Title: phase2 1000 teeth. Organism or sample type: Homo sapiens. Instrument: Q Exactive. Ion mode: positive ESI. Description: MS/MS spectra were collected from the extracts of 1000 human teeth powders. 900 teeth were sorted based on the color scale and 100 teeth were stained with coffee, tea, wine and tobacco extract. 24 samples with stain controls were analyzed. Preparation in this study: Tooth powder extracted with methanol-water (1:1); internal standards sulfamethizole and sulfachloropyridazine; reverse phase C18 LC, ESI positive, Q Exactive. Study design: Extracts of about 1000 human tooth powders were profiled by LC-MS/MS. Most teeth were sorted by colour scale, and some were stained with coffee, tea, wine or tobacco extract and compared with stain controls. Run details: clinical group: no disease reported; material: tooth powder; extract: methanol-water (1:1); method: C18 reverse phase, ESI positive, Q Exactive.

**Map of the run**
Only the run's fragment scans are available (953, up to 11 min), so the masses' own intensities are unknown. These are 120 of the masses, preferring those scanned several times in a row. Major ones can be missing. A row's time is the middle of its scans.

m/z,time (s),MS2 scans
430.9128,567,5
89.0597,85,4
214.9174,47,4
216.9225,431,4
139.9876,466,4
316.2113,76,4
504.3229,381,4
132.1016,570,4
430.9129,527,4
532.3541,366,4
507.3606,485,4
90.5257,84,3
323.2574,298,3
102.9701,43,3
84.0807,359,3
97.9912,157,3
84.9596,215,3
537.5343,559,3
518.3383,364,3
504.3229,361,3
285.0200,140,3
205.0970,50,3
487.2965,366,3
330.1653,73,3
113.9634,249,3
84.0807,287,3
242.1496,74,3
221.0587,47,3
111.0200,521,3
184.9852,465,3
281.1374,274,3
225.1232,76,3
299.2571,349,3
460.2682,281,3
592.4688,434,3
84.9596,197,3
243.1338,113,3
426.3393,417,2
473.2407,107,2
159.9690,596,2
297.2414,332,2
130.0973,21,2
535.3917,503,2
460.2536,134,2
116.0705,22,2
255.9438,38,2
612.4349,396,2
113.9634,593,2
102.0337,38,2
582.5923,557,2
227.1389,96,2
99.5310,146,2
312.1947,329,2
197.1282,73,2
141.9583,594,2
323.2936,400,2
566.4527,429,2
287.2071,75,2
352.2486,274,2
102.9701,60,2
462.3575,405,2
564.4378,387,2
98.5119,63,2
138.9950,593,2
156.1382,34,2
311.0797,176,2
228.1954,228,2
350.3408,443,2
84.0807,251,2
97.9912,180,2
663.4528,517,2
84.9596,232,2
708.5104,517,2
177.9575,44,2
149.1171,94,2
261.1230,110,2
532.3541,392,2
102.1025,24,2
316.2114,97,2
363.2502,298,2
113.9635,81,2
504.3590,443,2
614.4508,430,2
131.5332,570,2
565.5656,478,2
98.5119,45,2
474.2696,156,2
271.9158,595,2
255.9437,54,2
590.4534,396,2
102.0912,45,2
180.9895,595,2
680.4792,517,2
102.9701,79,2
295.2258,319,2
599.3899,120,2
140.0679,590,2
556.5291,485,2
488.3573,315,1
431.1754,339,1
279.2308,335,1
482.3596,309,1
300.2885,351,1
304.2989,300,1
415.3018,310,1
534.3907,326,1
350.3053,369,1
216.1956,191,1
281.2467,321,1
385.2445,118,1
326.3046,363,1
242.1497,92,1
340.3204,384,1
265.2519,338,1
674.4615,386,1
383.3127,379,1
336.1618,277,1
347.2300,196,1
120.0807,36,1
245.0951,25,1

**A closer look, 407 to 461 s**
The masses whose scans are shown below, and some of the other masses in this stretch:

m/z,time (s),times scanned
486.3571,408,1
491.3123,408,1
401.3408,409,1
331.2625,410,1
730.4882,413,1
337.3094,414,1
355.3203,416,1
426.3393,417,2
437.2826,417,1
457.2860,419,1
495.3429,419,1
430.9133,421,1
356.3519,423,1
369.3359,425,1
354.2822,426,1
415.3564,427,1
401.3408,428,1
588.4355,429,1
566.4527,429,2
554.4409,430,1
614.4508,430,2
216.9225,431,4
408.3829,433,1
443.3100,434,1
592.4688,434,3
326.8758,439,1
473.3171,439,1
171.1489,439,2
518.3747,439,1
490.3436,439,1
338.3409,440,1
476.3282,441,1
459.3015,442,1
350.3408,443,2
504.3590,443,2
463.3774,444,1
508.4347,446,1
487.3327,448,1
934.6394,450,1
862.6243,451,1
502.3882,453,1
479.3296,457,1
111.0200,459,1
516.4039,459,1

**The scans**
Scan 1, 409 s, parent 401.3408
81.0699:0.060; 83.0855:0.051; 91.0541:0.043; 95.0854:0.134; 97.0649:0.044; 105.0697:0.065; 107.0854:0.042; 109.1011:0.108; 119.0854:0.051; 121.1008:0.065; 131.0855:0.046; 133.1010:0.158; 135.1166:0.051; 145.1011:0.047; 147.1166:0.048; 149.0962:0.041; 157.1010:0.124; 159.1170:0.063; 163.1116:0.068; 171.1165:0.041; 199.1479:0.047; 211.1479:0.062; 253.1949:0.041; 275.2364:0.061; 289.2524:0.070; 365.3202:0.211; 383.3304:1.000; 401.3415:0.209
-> Likely formula C27H44O2 ([M+H]+, ion C27H45O2+). Likely class: Steroids and steroid derivatives.
Assigned peaks: 81.0699: C6H9+; 83.0855: C6H11+; 91.0541: C7H7+; 95.0854: C7H11+; 97.0649: C6H9O+; 105.0697: C8H9+; 107.0854: C8H11+; 109.1011: C8H13+; 119.0854: C9H11+; 121.1008: C9H13+; 131.0855: C10H11+; 133.1010: C10H13+; 135.1166: C10H15+; 145.1011: C11H13+; 147.1166: C11H15+; 149.0962: C10H13O+; 157.1010: C12H13+; 159.1170: C12H15+; 163.1116: C11H15O+; 171.1165: C13H15+; 199.1479: C15H19+; 211.1479: C16H19+; 275.2364: C19H31O+; 289.2524: C20H33O+; 365.3202: C27H41+; 383.3304: C27H43O+; 401.3415: precursor
Chance of each structure for C27H44O2 [M+H]+: cholesta-5,7-dien-3beta,25-diol, CC(CCCC(C)(C)O)C1CCC2C3=CC=C4CC(O)CCC4(C)C3CCC21C (0.05); alfacalcidol, C=C1C(=CC=C2CCCC3(C)C2CCC3C(C)CCCC(C)C)CC(O)CC1O (0.04); CC(C)CCCC(C)C1CCC2C3=C(C(=O)CC21C)C1(C)CCC(O)CC1CC3 (0.04); not listed (0.87)

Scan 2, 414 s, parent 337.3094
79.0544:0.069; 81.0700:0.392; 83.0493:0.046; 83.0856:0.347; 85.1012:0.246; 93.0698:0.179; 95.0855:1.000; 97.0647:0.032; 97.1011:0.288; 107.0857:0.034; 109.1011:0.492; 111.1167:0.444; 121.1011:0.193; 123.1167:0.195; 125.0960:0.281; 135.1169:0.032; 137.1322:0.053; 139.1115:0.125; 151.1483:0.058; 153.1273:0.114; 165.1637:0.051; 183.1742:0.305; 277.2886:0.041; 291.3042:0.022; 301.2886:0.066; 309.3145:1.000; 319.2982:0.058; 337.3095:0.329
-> Ion formula C22H41O2+; adduct and structure open.
Assigned peaks: 79.0544: C6H7+; 81.0700: C6H9+; 83.0493: C5H7O+; 83.0856: C6H11+; 85.1012: C6H13+; 93.0698: C7H9+; 95.0855: C7H11+; 97.1011: C7H13+; 109.1011: C8H13+; 111.1167: C8H15+; 121.1011: C9H13+; 123.1167: C9H15+; 125.0960: C8H13O+; 137.1322: C10H17+; 139.1115: C9H15O+; 151.1483: C11H19+; 153.1273: C10H17O+; 165.1637: C12H21+; 183.1742: C12H23O+; 277.2886: C20H37+; 301.2886: C22H37+; 309.3145: C21H41O+; 319.2982: C22H39O+; 337.3095: precursor

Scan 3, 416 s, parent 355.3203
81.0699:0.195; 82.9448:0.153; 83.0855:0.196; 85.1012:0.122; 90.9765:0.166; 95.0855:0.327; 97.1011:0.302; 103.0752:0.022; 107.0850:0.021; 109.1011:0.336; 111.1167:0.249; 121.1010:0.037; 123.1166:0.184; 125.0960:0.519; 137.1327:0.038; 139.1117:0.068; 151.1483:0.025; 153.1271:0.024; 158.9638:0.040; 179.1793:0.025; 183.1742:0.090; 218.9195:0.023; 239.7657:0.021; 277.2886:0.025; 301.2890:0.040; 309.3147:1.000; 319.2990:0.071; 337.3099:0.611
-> Ion formula C22H43O3+; adduct and structure open.
Assigned peaks: 81.0699: C6H9+; 83.0855: C6H11+; 85.1012: C6H13+; 95.0855: C7H11+; 97.1011: C7H13+; 109.1011: C8H13+; 111.1167: C8H15+; 123.1166: C9H15+; 125.0960: C8H13O+; 139.1117: C9H15O+; 183.1742: C12H23O+; 301.2890: C22H37+; 309.3147: C21H41O+; 319.2990: C22H39O+; 337.3099: C22H41O2+

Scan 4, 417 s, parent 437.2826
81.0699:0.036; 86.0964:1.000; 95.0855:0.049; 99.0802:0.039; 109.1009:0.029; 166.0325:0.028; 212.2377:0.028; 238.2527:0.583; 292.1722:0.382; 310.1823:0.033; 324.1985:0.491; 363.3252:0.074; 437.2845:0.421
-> Best ion formula, uncertain: C24H41N2O3S+.
Assigned peaks: 86.0964: C5H12N+; 95.0855: C7H11+; 238.2527: C16H32N+; 292.1722: C17H26NOS+; 324.1985: C18H30NO2S+; 437.2845: precursor

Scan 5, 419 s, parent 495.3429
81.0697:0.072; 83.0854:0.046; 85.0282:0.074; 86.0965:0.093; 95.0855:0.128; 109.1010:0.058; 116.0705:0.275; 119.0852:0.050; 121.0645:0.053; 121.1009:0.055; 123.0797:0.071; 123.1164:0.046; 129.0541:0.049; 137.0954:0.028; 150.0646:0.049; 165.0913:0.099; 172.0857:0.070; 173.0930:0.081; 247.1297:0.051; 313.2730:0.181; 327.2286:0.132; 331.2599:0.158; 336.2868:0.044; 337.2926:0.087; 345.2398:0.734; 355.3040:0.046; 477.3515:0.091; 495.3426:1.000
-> By mass alone: 123.1164 C9H15+, 121.1009 C9H13+, 119.0852 C9H11+, 116.0705 C5H10NO2+, 109.1010 C8H13+, 95.0855 C7H11+, 86.0965 C5H12N+, 85.0282 C4H5O2+, 83.0854 C6H11+, 81.0697 C6H9+. Candidate ion formulas, none certain: C27H47N2O6+ 0.30. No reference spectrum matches.

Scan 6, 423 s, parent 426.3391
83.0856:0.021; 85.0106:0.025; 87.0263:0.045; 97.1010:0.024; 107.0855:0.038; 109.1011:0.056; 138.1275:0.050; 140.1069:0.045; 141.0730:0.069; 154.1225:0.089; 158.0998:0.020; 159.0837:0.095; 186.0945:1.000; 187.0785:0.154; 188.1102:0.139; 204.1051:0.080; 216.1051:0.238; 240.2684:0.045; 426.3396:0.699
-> Level 4: C25H47NO2S | [M+H]+.
Assigned peaks: 87.0263: C4H7S+; 109.1011: C8H13+; 138.1275: C9H16N+; 140.1069: C8H14NO+; 141.0730: C8H13S+; 154.1225: C9H16NO+; 159.0837: C8H15OS+; 186.0945: C9H16NOS+; 187.0785: C9H15O2S+; 188.1102: C9H18NOS+; 204.1051: C9H18NO2S+; 216.1051: C10H18NO2S+; 240.2684: C16H34N+; 426.3396: precursor

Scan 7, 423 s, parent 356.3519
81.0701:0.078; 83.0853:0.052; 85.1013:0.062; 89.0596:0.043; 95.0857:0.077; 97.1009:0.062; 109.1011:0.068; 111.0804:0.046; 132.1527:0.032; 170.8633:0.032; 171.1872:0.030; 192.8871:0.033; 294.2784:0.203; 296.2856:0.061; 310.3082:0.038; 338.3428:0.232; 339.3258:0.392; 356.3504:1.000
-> Likely Arachidoyl Ethanolamide, CCCCCCCCCCCCCCCCCCCC(=O)NCCO or a close isomer (C22H45NO2, [M+H]+). Likely class: Organonitrogen compounds.
Assigned peaks: 81.0701: C6H9+; 83.0853: C6H11+; 85.1013: C6H13+; 95.0857: C7H11+; 97.1009: C7H13+; 109.1011: C8H13+; 111.0804: C7H11O+; 294.2784: C19H36NO+; 338.3428: C22H44NO+; 339.3258: C22H43O2+; 356.3504: precursor
Chance of each structure for C22H45NO2 [M+H]+: Arachidoyl Ethanolamide, CCCCCCCCCCCCCCCCCCCC(=O)NCCO (0.45); N-(3-hydroxypropyl)nonadecanamide, CCCCCCCCCCCCCCCCCCC(=O)NCCCO (0.10); N-(2-hydroxyethyl)-3,7,11,15-tetramethylhexadecanamide, CC(C)CCCC(C)CCCC(C)CCCC(C)CC(=O)NCCO (0.06); not listed (0.39)

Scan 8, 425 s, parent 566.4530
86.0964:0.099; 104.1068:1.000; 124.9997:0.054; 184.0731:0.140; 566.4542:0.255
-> Ion formula C30H65NO6P+; adduct and structure open. Likely class: Glycerophospholipids.
Assigned peaks: 86.0964: C5H12N+; 104.1068: C5H14NO+; 124.9997: C2H6O4P+; 184.0731: C5H15NO4P+; 566.4542: precursor

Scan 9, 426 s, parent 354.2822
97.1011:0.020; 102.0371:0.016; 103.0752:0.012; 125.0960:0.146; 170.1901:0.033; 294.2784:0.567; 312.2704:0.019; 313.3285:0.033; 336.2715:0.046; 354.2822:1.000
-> Precursor ion composition C21H40NOS+; no structure assigned.
Assigned peaks: 125.0960: C8H13O+; 170.1901: C11H24N+; 294.2784: C19H36NO+; 336.2715: C21H38NS+; 354.2822: precursor

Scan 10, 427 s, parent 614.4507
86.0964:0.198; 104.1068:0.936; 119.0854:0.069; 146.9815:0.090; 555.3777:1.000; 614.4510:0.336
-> Tentatively the lipid LPC O-24:1 (C32H66NO6P, [M+Na]+).
Assigned peaks: 86.0964: C5H12N+; 104.1068: C5H14NO+; 119.0854: C9H11+; 146.9815: C2H5NaO4P+; 555.3777: C29H57NaO6P+; 614.4510: precursor

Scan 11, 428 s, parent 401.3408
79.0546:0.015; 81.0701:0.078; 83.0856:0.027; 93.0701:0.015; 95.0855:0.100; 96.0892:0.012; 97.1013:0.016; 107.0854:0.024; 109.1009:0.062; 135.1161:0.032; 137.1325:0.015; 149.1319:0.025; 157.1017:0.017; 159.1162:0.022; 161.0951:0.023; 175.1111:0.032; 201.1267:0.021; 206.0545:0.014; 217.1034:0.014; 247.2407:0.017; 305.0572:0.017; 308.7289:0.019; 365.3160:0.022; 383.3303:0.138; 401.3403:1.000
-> Ion formula C27H45O2+; adduct and structure open. Likely class: Steroids and steroid derivatives.
Assigned peaks: 79.0546: C6H7+; 81.0701: C6H9+; 83.0856: C6H11+; 93.0701: C7H9+; 95.0855: C7H11+; 97.1013: C7H13+; 107.0854: C8H11+; 109.1009: C8H13+; 135.1161: C10H15+; 137.1325: C10H17+; 149.1319: C11H17+; 157.1017: C12H13+; 159.1162: C12H15+; 161.0951: C11H13O+; 175.1111: C12H15O+; 201.1267: C14H17O+; 247.2407: C18H31+; 383.3303: C27H43O+; 401.3403: precursor

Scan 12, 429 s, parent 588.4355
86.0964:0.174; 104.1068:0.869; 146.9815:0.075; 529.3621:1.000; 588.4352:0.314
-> Likely the lipid LPC O-22:0 (C30H64NO6P, [M+Na]+).
Assigned peaks: 86.0964: C5H12N+; 104.1068: C5H14NO+; 146.9815: C2H5NaO4P+; 529.3621: C27H55NaO6P+; 588.4352: precursor

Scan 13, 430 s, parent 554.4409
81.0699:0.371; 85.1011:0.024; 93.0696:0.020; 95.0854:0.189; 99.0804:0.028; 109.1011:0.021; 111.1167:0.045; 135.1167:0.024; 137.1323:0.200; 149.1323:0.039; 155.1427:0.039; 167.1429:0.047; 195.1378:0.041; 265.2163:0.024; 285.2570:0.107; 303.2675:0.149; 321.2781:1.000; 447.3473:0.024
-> Best ion formula, uncertain: C32H60NO6+.
Assigned peaks: 81.0699: C6H9+; 95.0854: C7H11+; 111.1167: C8H15+; 137.1323: C10H17+; 167.1429: C11H19O+; 195.1378: C12H19O2+; 285.2570: C21H33+; 303.2675: C21H35O+; 321.2781: C21H37O2+

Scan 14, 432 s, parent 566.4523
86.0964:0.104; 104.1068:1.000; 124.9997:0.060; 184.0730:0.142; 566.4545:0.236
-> Elutes with scan 12, and together they fit one molecule, C30H64NO6P, as [M+Na]+ there and [M+H]+ here. So this ion is probably C30H65NO6P+.
Assigned peaks: 86.0964: C5H12N+; 104.1068: C5H14NO+; 124.9997: C2H6O4P+; 184.0730: C5H15NO4P+; 566.4545: precursor

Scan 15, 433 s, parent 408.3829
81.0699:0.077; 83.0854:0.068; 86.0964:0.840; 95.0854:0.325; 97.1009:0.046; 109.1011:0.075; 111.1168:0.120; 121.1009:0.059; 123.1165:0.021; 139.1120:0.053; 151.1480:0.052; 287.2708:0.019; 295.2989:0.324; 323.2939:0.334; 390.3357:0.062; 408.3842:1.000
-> Best ion formula, uncertain: C26H50NO2+.
Assigned peaks: 81.0699: C6H9+; 83.0854: C6H11+; 86.0964: C5H12N+; 95.0854: C7H11+; 97.1009: C7H13+; 109.1011: C8H13+; 111.1168: C8H15+; 121.1009: C9H13+; 139.1120: C9H15O+; 151.1480: C11H19+; 295.2989: C20H39O+; 323.2939: C21H39O2+; 408.3842: precursor

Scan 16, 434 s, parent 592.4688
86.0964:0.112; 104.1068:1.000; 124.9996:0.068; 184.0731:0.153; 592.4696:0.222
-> Appears at about the same time as scan 10, and the two masses fit one molecule, C32H66NO6P, as [M+Na]+ there and [M+H]+ here. [M+H]+ of LPC O-24:1, C32H66NO6P.
Assigned peaks: 86.0964: C5H12N+; 104.1068: C5H14NO+; 124.9996: C2H6O4P+; 184.0731: C5H15NO4P+; 592.4696: precursor

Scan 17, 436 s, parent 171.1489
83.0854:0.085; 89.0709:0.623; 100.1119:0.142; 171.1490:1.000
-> Likely formula C9H18N2O ([M+H]+, ion C9H19N2O+).
Assigned peaks: 83.0854: C6H11+; 89.0709: C3H9N2O+; 100.1119: C6H14N+; 171.1490: precursor
Chance of each structure for C9H18N2O [M+H]+: 1-Cyclohexyl-3-ethylurea, CCNC(=O)NC1CCCCC1 (0.24); 2-amino-N-cyclohexylpropanamide, CC(N)C(=O)NC1CCCCC1 (0.07); not listed (0.69)

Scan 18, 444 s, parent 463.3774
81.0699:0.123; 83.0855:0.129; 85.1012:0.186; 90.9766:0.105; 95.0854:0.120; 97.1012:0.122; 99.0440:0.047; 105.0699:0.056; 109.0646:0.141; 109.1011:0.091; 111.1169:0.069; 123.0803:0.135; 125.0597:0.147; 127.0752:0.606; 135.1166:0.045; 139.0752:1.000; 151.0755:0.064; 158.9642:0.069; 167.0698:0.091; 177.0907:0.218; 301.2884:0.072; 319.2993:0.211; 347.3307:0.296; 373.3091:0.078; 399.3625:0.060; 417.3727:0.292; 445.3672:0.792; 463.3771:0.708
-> Ion formula C29H51O4+; adduct and structure open.
Assigned peaks: 81.0699: C6H9+; 83.0855: C6H11+; 85.1012: C6H13+; 95.0854: C7H11+; 97.1012: C7H13+; 99.0440: C5H7O2+; 105.0699: C8H9+; 109.0646: C7H9O+; 109.1011: C8H13+; 111.1169: C8H15+; 123.0803: C8H11O+; 125.0597: C7H9O2+; 127.0752: C7H11O2+; 135.1166: C10H15+; 139.0752: C8H11O2+; 151.0755: C9H11O2+; 167.0698: C9H11O3+; 177.0907: C11H13O2+; 301.2884: C22H37+; 319.2993: C22H39O+; 347.3307: C24H43O+; 373.3091: C25H41O2+; 399.3625: C28H47O+; 417.3727: C28H49O2+; 445.3672: C29H49O3+; 463.3771: precursor

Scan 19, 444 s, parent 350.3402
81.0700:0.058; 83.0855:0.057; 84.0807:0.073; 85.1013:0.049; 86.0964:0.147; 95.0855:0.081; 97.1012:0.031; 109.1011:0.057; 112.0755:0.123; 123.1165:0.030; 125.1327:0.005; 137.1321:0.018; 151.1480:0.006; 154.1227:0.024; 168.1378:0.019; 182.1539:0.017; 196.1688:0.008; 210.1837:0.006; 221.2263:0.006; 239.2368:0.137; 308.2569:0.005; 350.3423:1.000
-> Likely the lipid FA 18:1 amide of piperidine (C23H43NO, [M+H]+). This scan alone may not settle the call.
Assigned peaks: 81.0700: C6H9+; 83.0855: C6H11+; 84.0807: C5H10N+; 85.1013: C6H13+; 86.0964: C5H12N+; 95.0855: C7H11+; 97.1012: C7H13+; 109.1011: C8H13+; 112.0755: C6H10NO+; 123.1165: C9H15+; 137.1321: C10H17+; 151.1480: C11H19+; 154.1227: C9H16NO+; 168.1378: C10H18NO+; 182.1539: C11H20NO+; 196.1688: C12H22NO+; 239.2368: C16H31O+; 350.3423: precursor

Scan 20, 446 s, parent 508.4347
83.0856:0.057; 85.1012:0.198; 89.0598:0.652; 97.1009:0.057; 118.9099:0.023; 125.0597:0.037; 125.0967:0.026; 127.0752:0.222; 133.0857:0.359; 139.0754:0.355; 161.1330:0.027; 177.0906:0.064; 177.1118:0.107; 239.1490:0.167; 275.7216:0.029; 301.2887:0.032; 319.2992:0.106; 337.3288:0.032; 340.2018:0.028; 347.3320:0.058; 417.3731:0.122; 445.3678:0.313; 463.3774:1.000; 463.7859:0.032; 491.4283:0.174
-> Best ion formula, uncertain: C31H58NO4+.
Assigned peaks: 83.0856: C6H11+; 85.1012: C6H13+; 97.1009: C7H13+; 127.0752: C7H11O2+; 139.0754: C8H11O2+; 177.0906: C11H13O2+; 319.2992: C22H39O+; 347.3320: C24H43O+; 417.3731: C28H49O2+; 445.3678: C29H49O3+; 463.3774: C29H51O4+

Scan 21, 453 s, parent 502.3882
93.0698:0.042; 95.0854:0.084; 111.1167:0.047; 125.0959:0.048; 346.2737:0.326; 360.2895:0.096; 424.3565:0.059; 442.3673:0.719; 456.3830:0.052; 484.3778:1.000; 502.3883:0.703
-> Ion formula C31H52NO4+; adduct and structure open.
Assigned peaks: 93.0698: C7H9+; 95.0854: C7H11+; 111.1167: C8H15+; 125.0959: C8H13O+; 346.2737: C22H36NO2+; 360.2895: C23H38NO2+; 424.3565: C29H46NO+; 442.3673: C29H48NO2+; 456.3830: C30H50NO2+; 484.3778: C31H50NO3+; 502.3883: precursor

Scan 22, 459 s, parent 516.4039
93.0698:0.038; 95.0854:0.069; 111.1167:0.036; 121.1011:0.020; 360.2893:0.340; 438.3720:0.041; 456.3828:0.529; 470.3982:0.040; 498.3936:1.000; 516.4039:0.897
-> Likely formula C32H53NO4 ([M+H]+, ion C32H54NO4+).
Assigned peaks: 95.0854: C7H11+; 360.2893: C23H38NO2+; 438.3720: C30H48NO+; 456.3828: C30H50NO2+; 470.3982: C31H52NO2+; 498.3936: C32H52NO3+; 516.4039: precursor

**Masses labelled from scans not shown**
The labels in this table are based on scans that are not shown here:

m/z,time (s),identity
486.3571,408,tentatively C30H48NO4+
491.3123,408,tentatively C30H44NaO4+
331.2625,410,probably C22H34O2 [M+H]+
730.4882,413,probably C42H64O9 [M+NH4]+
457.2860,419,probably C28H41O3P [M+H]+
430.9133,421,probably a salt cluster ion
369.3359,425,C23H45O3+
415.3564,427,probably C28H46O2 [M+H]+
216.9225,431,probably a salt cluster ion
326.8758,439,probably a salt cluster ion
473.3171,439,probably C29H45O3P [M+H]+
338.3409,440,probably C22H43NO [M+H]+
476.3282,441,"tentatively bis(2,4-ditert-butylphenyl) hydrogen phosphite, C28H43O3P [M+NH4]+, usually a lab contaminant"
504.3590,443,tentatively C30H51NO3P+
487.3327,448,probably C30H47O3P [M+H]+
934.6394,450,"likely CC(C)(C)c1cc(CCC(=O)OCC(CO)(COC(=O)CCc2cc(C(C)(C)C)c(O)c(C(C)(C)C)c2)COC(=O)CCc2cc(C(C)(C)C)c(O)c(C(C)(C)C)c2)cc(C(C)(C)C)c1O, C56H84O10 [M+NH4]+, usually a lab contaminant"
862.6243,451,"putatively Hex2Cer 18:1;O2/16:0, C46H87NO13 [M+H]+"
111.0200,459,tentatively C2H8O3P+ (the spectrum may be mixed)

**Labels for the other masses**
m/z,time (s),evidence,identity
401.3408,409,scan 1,probably C27H44O2 [M+H]+
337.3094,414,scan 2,C22H41O2+
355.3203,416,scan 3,C22H43O3+
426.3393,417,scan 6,probably C25H47NO2S [M+H]+
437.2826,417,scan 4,tentatively C24H41N2O3S+
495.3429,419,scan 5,unknown
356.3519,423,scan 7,"likely Arachidoyl Ethanolamide or an isomer, C22H45NO2 [M+H]+"
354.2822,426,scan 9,C21H40NOS+
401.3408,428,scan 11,C27H45O2+
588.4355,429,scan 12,"likely LPC O-22:0, C30H64NO6P [M+Na]+"
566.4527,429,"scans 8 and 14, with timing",probably [M+H]+ of the molecule that gives 588.4355 (likely LPC O-22:0)
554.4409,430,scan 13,tentatively C32H60NO6+
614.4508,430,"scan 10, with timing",probably [M+Na]+ of the molecule that gives 592.4688 (LPC O-24:1)
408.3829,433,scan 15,tentatively C26H50NO2+
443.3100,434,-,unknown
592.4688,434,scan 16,"LPC O-24:1, C32H66NO6P [M+H]+"
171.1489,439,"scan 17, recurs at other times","probably C9H18N2O [M+H]+ (perhaps background, or a peak's tail)"
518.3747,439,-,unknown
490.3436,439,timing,probably [M+NH4]+ of the molecule that gives 473.3171 (C29H45O3P)
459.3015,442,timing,"probably [M+H]+ of the molecule that gives 476.3282 (C28H43O3P), usually a lab contaminant"
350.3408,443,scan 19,"likely FA 18:1 amide of piperidine, C23H43NO [M+H]+"
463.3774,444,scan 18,C29H51O4+
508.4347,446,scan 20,tentatively C31H58NO4+
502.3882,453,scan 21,C31H52NO4+
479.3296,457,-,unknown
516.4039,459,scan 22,probably C32H53NO4 [M+H]+

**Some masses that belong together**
- At 429 s, 2 masses probably come from one molecule, likely LPC O-22:0 (C30H64NO6P): 588.4355 [M+Na]+ and 566.4527 [M+H]+.
- At 434 s, 2 masses probably come from one molecule, LPC O-24:1 (C32H66NO6P): 592.4688 [M+H]+ and 614.4508 [M+Na]+.
- At 439 s, 2 masses probably come from one molecule, C29H45O3P: 473.3171 [M+H]+ and 490.3436 [M+NH4]+.
- At 441 s, 2 masses probably come from one molecule, tentatively bis(2,4-ditert-butylphenyl) hydrogen phosphite (C28H43O3P), usually a lab contaminant: 476.3282 [M+NH4]+ and 459.3015 [M+H]+.